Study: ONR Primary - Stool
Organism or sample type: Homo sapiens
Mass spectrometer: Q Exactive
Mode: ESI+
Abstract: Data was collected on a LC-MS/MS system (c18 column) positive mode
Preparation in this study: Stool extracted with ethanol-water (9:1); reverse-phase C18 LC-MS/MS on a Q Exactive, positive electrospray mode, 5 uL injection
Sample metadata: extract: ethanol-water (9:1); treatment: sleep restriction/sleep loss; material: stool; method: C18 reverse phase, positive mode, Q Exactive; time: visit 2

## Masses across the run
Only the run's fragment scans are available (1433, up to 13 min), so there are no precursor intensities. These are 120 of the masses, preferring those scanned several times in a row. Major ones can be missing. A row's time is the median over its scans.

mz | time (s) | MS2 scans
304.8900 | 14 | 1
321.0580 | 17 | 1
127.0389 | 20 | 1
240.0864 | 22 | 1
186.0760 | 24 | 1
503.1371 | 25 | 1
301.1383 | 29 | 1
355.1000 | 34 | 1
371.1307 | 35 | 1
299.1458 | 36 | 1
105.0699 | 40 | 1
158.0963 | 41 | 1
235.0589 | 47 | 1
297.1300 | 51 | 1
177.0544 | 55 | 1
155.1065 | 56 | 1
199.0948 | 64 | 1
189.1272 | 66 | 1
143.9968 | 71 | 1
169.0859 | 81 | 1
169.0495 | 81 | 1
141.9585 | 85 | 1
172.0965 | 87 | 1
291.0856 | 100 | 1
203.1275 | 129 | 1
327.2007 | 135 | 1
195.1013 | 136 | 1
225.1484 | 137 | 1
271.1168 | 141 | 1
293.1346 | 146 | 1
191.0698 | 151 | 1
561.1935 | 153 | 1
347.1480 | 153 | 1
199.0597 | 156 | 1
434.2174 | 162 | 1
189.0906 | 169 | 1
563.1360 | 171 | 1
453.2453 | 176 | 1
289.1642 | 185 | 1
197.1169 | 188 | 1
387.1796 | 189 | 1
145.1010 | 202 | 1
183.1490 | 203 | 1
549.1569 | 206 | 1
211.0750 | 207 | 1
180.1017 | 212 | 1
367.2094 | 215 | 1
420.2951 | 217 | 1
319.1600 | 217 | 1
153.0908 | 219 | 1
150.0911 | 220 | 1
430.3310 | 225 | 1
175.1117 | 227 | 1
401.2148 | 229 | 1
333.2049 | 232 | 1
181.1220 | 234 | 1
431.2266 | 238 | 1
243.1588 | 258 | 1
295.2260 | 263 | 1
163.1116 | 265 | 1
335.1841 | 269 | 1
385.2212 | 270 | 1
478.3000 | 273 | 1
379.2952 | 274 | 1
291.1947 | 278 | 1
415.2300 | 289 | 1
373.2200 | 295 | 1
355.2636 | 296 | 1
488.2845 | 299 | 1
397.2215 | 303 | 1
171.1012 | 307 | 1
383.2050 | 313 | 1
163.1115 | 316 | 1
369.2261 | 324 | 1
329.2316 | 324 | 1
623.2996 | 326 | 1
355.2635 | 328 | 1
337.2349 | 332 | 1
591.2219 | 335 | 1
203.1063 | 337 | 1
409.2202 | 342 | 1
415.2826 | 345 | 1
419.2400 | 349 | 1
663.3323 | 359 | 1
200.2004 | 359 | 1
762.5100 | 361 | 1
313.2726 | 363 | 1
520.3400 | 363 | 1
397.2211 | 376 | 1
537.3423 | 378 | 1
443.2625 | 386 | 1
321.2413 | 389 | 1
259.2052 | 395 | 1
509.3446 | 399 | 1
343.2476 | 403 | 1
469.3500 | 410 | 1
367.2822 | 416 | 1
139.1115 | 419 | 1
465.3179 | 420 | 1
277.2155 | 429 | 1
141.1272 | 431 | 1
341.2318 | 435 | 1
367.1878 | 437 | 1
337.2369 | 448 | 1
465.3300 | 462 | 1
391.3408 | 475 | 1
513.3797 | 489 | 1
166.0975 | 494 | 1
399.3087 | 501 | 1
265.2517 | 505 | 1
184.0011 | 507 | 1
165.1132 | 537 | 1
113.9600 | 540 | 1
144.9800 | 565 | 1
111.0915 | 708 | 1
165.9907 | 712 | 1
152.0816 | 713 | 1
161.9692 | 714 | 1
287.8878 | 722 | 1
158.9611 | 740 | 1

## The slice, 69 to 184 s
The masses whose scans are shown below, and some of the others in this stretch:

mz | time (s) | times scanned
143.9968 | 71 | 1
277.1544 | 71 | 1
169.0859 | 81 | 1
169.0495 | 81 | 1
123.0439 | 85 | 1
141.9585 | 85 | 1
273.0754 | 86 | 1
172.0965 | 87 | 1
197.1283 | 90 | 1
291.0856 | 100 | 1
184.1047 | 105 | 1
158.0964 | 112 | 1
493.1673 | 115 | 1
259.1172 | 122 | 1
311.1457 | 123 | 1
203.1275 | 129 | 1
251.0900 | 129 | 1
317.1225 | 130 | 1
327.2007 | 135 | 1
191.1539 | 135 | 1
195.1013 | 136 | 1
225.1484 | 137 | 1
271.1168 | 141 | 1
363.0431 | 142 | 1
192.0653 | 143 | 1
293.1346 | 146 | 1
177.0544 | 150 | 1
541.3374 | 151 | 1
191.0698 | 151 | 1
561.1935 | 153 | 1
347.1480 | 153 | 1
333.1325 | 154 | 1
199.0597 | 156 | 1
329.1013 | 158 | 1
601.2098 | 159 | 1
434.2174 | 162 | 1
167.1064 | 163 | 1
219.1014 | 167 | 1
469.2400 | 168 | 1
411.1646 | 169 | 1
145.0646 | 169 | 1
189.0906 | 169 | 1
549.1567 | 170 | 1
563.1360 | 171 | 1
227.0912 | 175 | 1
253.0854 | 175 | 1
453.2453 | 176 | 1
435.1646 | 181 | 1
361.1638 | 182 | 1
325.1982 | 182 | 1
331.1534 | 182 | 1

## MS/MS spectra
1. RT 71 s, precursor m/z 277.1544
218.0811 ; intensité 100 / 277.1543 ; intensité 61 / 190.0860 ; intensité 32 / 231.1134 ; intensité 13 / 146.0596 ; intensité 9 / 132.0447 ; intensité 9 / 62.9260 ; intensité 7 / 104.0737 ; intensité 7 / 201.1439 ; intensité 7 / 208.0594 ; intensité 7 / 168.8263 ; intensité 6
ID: Best ion formula, uncertain: C15H21N2O3+. Another ion of the same compound would help confirm this.
Peak assignments: 132.0447 = C8H6NO+ (loss of C7H15NO2); 146.0596 = C9H8NO+ (loss of C6H13NO2); 190.0860 = C11H12NO2+ (loss of C4H9NO); 218.0811 = C12H12NO3+ (loss of C3H9N); 231.1134 = C13H15N2O2+ (loss of C2H6O); 277.1543 = C15H21N2O3+ (precursor)

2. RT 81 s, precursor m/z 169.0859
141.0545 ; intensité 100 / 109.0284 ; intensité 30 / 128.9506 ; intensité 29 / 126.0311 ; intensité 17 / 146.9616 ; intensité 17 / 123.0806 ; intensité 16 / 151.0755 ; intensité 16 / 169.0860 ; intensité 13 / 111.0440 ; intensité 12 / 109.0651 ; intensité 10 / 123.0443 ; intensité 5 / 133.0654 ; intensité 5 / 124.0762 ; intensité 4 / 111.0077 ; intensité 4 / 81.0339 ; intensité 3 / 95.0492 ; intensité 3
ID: The ion is C9H13O3+.
Peak assignments: 109.0284 = C6H5O2+ (loss of C3H8O); 109.0651 = C7H9O+ (loss of C2H4O2); 111.0440 = C6H7O2+ (loss of C3H6O); 123.0443 = C7H7O2+ (loss of C2H6O); 123.0806 = C8H11O+ (loss of CH2O2); 126.0311 = C6H6O3+•; 133.0654 = C9H9O+ (loss of 2 H2O); 141.0545 = C7H9O3+ (loss of C2H4); 151.0755 = C9H11O2+ (loss of H2O); 169.0860 = C9H13O3+ (precursor)

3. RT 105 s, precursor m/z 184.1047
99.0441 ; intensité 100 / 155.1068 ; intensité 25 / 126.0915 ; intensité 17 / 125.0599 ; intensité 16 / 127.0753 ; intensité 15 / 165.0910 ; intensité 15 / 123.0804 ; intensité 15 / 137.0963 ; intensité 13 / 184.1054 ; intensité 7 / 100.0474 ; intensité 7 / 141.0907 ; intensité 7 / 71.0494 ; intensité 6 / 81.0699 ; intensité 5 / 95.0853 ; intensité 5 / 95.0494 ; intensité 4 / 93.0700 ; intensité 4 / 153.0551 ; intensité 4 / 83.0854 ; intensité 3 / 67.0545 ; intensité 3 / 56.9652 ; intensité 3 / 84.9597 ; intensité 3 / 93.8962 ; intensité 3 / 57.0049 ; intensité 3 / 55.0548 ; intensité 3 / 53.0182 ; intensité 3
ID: The ion is C10H15O3+. The selected precursor is its M+1 isotope peak.

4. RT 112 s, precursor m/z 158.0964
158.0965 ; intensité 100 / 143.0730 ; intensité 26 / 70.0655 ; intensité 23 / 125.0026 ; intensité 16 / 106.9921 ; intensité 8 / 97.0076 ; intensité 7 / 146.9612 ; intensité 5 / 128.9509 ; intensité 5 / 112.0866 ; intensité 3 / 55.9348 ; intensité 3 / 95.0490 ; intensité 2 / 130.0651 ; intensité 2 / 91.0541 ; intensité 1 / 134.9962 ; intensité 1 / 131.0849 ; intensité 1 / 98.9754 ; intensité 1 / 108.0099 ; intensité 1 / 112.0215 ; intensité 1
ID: The ion is C11H12N+. Possibly formed in the source.
Peak assignments: 70.0655 = C4H8N+ (loss of C7H4); 91.0541 = C7H7+ (loss of C4H5N); 130.0651 = C9H8N+ (loss of C2H4); 131.0849 = C10H11+ (loss of HCN); 143.0730 = C10H9N+•; 158.0965 = C11H12N+ (precursor)

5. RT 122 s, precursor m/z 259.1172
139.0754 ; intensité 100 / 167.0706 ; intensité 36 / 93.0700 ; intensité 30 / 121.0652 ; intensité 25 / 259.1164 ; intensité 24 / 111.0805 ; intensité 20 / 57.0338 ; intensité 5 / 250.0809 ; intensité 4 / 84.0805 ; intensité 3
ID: Likely formula C12H18O6 ([M+H]+, ion C12H19O6+).
Peak assignments: 57.0338 = C3H5O+; 93.0700 = C7H9+ (loss of C5H10O6); 111.0805 = C7H11O+ (loss of C5H8O5); 121.0652 = C8H9O+ (loss of C4H10O5); 139.0754 = C8H11O2+ (loss of C4H8O4); 167.0706 = C9H11O3+ (loss of C3H8O3); 259.1164 = C12H19O6+ (precursor)

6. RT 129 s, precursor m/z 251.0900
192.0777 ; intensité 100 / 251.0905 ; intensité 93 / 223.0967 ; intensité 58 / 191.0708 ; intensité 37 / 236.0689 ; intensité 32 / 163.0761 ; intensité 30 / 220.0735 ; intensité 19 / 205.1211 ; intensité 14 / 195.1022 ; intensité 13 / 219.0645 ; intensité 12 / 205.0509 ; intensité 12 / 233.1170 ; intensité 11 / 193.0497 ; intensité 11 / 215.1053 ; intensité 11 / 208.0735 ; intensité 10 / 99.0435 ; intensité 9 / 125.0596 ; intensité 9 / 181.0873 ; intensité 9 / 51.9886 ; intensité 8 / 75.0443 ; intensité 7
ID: The ion is C13H15O5+.
Peak assignments: 75.0443 = C3H7O2+ (loss of C10H8O3); 99.0435 = C5H7O2+ (loss of C8H8O3); 125.0596 = C7H9O2+ (loss of C6H6O3); 163.0761 = C10H11O2+ (loss of C3H4O3); 191.0708 = C11H11O3+ (loss of C2H4O2); 192.0777 = C11H12O3+•; 193.0497 = C10H9O4+ (loss of C3H6O); 195.1022 = C11H15O3+ (loss of C2O2); 208.0735 = C11H12O4+•; 219.0645 = C12H11O4+ (loss of CH4O); 220.0735 = C12H12O4+•; 223.0967 = C12H15O4+ (loss of CO); 251.0905 = C13H15O5+ (precursor)

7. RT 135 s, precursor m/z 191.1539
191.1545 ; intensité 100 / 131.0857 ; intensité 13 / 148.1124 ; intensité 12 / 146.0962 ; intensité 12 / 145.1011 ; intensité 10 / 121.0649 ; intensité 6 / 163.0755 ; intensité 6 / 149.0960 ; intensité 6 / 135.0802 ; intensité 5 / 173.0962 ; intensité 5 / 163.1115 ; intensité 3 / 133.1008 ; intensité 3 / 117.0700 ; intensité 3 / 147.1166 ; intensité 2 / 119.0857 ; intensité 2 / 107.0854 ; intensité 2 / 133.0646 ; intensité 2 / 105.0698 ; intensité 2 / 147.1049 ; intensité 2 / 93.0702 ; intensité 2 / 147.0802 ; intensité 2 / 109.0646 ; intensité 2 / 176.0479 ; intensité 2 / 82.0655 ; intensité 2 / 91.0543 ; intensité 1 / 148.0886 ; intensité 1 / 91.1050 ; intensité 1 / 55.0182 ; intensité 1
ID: Likely formula C12H18N2 ([M+H]+, ion C12H19N2+).
Peak assignments: 82.0655 = C5H8N+ (loss of C7H11N); 91.0543 = C7H7+ (loss of C5H12N2); 93.0702 = C7H9+ (loss of C5H10N2); 105.0698 = C8H9+ (loss of C4H10N2); 107.0854 = C8H11+ (loss of C4H8N2); 117.0700 = C9H9+ (loss of C3H10N2); 119.0857 = C9H11+ (loss of C3H8N2); 131.0857 = C10H11+ (loss of C2H8N2); 133.1008 = C10H13+ (loss of C2H6N2); 145.1011 = C11H13+ (loss of CH6N2); 146.0962 = C10H12N+ (loss of C2H7N); 147.1166 = C11H15+ (loss of CH4N2); 148.1124 = C10H14N+ (loss of C2H5N); 191.1545 = C12H19N2+ (precursor)

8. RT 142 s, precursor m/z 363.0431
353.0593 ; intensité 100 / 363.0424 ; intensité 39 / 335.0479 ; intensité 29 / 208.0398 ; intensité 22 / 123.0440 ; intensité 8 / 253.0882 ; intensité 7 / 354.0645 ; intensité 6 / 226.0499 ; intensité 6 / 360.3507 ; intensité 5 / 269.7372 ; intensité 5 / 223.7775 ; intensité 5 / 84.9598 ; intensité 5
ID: Mass differences fit CO to 335.0479. Low-mass fragments fit 123.0440 C7H7O2+.

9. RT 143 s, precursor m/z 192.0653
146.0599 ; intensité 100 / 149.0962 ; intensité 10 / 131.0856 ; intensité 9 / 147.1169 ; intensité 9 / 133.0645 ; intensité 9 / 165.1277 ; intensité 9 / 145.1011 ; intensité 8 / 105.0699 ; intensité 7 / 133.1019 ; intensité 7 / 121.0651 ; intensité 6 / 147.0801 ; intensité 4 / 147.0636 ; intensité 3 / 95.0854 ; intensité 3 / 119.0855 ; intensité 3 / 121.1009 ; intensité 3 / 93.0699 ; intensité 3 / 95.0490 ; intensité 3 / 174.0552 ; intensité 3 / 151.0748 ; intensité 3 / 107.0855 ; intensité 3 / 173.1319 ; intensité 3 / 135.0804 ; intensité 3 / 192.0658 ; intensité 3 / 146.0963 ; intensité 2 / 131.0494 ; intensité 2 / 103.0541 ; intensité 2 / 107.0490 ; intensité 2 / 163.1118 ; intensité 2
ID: Likely formula C10H9NO3 ([M+H]+, ion C10H10NO3+).
Chance of each structure for C10H9NO3 [M+H]+: 5-hydroxyindole-3-acetic acid, O=C(O)Cc1c[nH]c2ccc(O)cc12, p=0.41; (2-oxo-2,3-dihydro-1H-indol-3-yl)acetic acid, O=C(O)CC1C(O)=Nc2ccccc21, p=0.12; not listed, p=0.47
Peak assignments: 105.0699 = C8H9+ (loss of C2HNO3); 121.0651 = C8H9O+ (loss of C2HNO2); 133.0645 = C9H9O+ (loss of CHNO2); 146.0599 = C9H8NO+ (loss of CH2O2); 192.0658 = C10H10NO3+ (precursor)

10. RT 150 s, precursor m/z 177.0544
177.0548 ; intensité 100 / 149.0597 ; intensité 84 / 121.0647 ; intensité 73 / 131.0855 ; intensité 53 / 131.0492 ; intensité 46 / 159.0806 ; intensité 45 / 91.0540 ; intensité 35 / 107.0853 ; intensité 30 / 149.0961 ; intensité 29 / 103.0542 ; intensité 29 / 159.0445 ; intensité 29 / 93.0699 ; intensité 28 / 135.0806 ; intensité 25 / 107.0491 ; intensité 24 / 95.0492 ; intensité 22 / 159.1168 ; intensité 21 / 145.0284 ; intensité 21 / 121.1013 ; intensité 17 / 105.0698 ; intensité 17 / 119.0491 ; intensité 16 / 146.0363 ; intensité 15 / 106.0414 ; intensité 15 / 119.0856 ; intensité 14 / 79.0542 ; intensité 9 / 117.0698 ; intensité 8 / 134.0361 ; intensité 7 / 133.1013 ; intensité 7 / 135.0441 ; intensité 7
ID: The ion is C10H9O3+.
Peak assignments: 79.0542 = C6H7+ (loss of C4H2O3); 91.0540 = C7H7+ (loss of C3H2O3); 93.0699 = C7H9+ (loss of C3O3); 95.0492 = C6H7O+ (loss of C4H2O2); 103.0542 = C8H7+ (loss of C2H2O3); 105.0698 = C8H9+ (loss of C2O3); 106.0414 = C7H6O+•; 107.0491 = C7H7O+ (loss of C3H2O2); 119.0491 = C8H7O+ (loss of C2H2O2); 121.0647 = C8H9O+ (loss of C2O2); 131.0492 = C9H7O+ (loss of CH2O2); 135.0441 = C8H7O2+ (loss of C2H2O); 145.0284 = C9H5O2+ (loss of CH4O); 146.0363 = C9H6O2+•; 149.0597 = C9H9O2+ (loss of CO); 159.0445 = C10H7O2+ (loss of H2O); 177.0548 = C10H9O3+ (precursor)

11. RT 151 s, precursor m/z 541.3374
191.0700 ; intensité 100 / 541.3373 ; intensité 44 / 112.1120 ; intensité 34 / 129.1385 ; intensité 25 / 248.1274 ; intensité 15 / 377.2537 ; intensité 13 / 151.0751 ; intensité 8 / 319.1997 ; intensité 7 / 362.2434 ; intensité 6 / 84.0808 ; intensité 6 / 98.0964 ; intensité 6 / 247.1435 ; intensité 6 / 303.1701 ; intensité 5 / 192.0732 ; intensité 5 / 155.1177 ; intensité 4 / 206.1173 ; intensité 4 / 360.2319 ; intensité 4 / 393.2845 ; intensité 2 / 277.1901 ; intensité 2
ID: Likely formula C30H44N4O5 ([M+H]+, ion C30H45N4O5+).
Peak assignments: 84.0808 = C5H10N+; 98.0964 = C6H12N+; 112.1120 = C7H14N+; 129.1385 = C7H17N2+; 151.0751 = C9H11O2+; 155.1177 = C8H15N2O+; 191.0700 = C11H11O3+; 206.1173 = C12H16NO2+; 247.1435 = C14H19N2O2+; 248.1274 = C14H18NO3+; 303.1701 = C17H23N2O3+; 362.2434 = C20H32N3O3+ (loss of C10H13NO2); 377.2537 = C20H33N4O3+ (loss of C10H12O2); 541.3373 = C30H45N4O5+ (precursor)

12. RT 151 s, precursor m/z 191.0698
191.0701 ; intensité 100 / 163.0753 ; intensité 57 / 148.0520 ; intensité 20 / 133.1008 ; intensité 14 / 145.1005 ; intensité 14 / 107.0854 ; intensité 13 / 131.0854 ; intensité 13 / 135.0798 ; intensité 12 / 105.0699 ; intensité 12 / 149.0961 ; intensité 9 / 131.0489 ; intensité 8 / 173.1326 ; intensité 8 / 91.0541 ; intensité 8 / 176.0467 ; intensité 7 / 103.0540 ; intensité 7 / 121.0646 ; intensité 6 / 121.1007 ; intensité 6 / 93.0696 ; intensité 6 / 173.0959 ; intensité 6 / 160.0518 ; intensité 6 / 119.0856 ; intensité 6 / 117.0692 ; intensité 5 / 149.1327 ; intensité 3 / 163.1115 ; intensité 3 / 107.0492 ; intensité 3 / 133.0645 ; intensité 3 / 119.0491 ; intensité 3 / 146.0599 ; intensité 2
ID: [M+H-H2O]+ of C11H12O4; a weak lead is 3,4-Dimethoxycinnamic acid, COc1ccc(C=CC(=O)O)cc1OC or something close to it.
Chance of each structure for C11H12O4 [M+H-H2O]+: 3,4-Dimethoxycinnamic acid, COc1ccc(C=CC(=O)O)cc1OC, p=0.44; 3,5-Dimethoxycinnamic acid, COc1cc(C=CC(=O)O)cc(OC)c1, p=0.03; not listed, p=0.53
Peak assignments: 91.0541 = C7H7+ (loss of C4H4O3); 93.0696 = C7H9+ (loss of C4H2O3); 103.0540 = C8H7+ (loss of C3H4O3); 105.0699 = C8H9+ (loss of C3H2O3); 107.0492 = C7H7O+ (loss of C4H4O2); 107.0854 = C8H11+ (loss of C3O3); 117.0692 = C9H9+ (loss of C2H2O3); 119.0491 = C8H7O+ (loss of C3H4O2); 119.0856 = C9H11+ (loss of C2O3); 121.0646 = C8H9O+ (loss of C3H2O2); 131.0489 = C9H7O+ (loss of C2H4O2); 133.0645 = C9H9O+ (loss of C2H2O2); 135.0798 = C9H11O+ (loss of C2O2); 148.0520 = C9H8O2+•; 160.0518 = C10H8O2+•; 163.0753 = C10H11O2+ (loss of CO); 176.0467 = C10H8O3+•; 191.0701 = C11H11O3+ (precursor)

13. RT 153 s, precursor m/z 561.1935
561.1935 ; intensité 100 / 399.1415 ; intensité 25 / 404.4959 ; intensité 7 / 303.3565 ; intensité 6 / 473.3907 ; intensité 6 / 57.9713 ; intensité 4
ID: The ion is C26H34NaO12+.
Peak assignments: 399.1415 = C20H24NaO7+ (loss of C6H10O5); 561.1935 = C26H34NaO12+ (precursor)

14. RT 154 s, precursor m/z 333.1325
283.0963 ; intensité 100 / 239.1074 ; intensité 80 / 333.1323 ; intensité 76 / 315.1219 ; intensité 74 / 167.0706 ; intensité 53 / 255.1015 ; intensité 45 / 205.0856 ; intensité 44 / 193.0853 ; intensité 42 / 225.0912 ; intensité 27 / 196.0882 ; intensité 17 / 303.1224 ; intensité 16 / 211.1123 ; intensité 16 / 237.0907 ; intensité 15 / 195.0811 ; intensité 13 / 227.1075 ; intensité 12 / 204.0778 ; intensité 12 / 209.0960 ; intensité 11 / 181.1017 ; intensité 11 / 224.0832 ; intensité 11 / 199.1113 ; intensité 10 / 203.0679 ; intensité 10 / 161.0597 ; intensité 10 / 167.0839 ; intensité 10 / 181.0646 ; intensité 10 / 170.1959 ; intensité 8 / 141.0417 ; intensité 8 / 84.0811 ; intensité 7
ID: The ion is C18H21O6+.
Peak assignments: 161.0597 = C10H9O2+ (loss of C8H12O4); 167.0706 = C9H11O3+ (loss of C9H10O3); 181.0646 = C13H9O+ (loss of C5H12O5); 181.1017 = C14H13+ (loss of C4H8O6); 193.0853 = C11H13O3+ (loss of C7H8O3); 195.0811 = C14H11O+ (loss of C4H10O5); 196.0882 = C14H12O+•; 199.1113 = C14H15O+ (loss of C4H6O5); 204.0778 = C12H12O3+•; 205.0856 = C12H13O3+ (loss of C6H8O3); 209.0960 = C15H13O+ (loss of C3H8O5); 211.1123 = C15H15O+ (loss of C3H6O5); 224.0832 = C15H12O2+•; 225.0912 = C15H13O2+ (loss of C3H8O4); 227.1075 = C15H15O2+ (loss of C3H6O4); 237.0907 = C16H13O2+; 239.1074 = C16H15O2+ (loss of C2H6O4); 255.1015 = C16H15O3+ (loss of C2H6O3); 283.0963 = C17H15O4+; 303.1224 = C17H19O5+ (loss of CH2O); 315.1219 = C18H19O5+ (loss of H2O); 333.1323 = C18H21O6+ (precursor)

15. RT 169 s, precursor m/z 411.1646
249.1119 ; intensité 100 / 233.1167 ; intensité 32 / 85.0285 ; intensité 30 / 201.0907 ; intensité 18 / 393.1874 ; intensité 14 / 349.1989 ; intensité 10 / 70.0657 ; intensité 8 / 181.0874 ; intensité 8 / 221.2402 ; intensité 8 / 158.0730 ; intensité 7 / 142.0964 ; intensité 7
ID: Best ion formula, uncertain: C20H27O9+.
Chance of each structure for C20H26O9 [M+H]+: CCCCc1c(C)c2cc(O)c(OC3OC(CO)C(O)C(O)C3O)cc2oc1=O, p=0.13; not listed, p=0.87
Peak assignments: 85.0285 = C4H5O2+; 201.0907 = C13H13O2+; 233.1167 = C14H17O3+ (loss of C6H10O6); 249.1119 = C14H17O4+ (loss of C6H10O5)

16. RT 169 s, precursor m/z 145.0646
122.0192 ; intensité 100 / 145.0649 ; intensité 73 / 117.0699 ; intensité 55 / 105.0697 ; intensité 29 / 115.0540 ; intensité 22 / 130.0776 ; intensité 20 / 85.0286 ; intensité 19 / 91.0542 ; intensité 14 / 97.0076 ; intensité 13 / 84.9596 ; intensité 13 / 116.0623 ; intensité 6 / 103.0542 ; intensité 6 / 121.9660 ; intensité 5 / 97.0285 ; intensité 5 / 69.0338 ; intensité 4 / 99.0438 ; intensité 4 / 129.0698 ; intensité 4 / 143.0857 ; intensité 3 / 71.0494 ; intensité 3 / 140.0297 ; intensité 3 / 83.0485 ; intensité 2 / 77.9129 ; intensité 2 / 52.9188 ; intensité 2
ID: The ion is C10H9O+.

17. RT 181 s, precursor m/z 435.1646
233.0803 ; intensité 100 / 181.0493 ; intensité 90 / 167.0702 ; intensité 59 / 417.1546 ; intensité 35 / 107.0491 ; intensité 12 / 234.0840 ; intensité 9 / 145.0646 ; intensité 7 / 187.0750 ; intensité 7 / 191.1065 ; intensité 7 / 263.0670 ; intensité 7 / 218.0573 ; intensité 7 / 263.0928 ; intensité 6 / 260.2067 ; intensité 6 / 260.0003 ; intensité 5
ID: [M+H]+ of C22H26O9; best candidate, uncertain: Ciwujiatone, COc1cc(C(=O)C2COC(c3cc(OC)c(O)c(OC)c3)C2CO)cc(OC)c1O. Likely class: Furanoid lignans.
Chance of each structure for C22H26O9 [M+H]+: Ciwujiatone, COc1cc(C(=O)C2COC(c3cc(OC)c(O)c(OC)c3)C2CO)cc(OC)c1O, p=0.62; not listed, p=0.38
Peak assignments: 107.0491 = C7H7O+; 145.0646 = C10H9O+; 167.0702 = C9H11O3+; 181.0493 = C9H9O4+; 187.0750 = C12H11O2+; 191.1065 = C12H15O2+; 233.0803 = C13H13O4+; 417.1546 = C22H25O8+ (loss of H2O)

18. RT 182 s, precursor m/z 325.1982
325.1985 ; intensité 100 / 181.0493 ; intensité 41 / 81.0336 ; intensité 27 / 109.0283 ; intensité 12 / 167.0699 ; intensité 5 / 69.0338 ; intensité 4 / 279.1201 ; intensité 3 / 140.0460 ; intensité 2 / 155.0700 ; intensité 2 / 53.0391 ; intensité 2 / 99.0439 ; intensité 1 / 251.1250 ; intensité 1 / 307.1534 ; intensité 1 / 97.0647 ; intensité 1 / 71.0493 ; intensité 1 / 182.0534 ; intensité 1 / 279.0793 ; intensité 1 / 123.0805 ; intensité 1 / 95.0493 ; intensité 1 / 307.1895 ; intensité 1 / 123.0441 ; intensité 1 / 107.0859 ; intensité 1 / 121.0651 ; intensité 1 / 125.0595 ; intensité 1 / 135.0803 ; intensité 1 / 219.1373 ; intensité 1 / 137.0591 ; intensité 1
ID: Low-mass fragments fit 109.0283 C6H5O2+, 81.0336 C5H5O+, 69.0338 C4H5O+.

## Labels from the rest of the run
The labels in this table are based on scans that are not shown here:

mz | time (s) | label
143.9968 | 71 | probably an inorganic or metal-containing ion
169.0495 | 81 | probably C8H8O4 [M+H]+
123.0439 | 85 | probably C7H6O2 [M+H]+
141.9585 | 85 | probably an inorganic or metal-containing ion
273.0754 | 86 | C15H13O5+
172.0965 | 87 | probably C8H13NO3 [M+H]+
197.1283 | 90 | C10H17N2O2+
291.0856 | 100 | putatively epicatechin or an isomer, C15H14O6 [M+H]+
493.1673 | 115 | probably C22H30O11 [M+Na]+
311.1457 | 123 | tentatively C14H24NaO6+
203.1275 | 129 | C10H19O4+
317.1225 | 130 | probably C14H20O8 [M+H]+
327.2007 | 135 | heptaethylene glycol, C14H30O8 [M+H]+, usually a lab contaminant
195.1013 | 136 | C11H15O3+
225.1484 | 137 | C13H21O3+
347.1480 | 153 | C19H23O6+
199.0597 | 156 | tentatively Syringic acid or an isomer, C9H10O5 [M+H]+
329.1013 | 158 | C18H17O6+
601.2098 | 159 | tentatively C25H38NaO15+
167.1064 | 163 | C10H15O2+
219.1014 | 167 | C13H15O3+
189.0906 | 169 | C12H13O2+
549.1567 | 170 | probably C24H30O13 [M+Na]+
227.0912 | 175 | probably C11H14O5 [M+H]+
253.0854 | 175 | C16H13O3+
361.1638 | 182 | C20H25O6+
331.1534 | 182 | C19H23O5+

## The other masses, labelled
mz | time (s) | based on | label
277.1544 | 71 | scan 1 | tentatively C15H21N2O3+
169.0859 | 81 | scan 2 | C9H13O3+
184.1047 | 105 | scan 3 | perhaps an isotope peak of C10H15O3+
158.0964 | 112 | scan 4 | C11H12N+
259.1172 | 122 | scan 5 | probably C12H18O6 [M+H]+
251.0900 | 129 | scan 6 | C13H15O5+
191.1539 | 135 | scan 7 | probably C12H18N2 [M+H]+
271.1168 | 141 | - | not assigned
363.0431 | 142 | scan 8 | not assigned
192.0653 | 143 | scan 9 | probably C10H9NO3 [M+H]+
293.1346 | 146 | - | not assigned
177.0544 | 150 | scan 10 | C10H9O3+
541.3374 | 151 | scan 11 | probably C30H44N4O5 [M+H]+
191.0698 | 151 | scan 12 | tentatively 3,4-Dimethoxycinnamic acid or an isomer, C11H12O4 [M+H-H2O]+
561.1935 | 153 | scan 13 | C26H34NaO12+
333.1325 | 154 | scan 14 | C18H21O6+
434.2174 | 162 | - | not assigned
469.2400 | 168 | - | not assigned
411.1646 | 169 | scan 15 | tentatively C20H27O9+
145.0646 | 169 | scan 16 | probably C10H9O+
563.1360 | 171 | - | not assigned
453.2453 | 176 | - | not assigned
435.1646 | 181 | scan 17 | tentatively Ciwujiatone, C22H26O9 [M+H]+
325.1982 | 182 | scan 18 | not assigned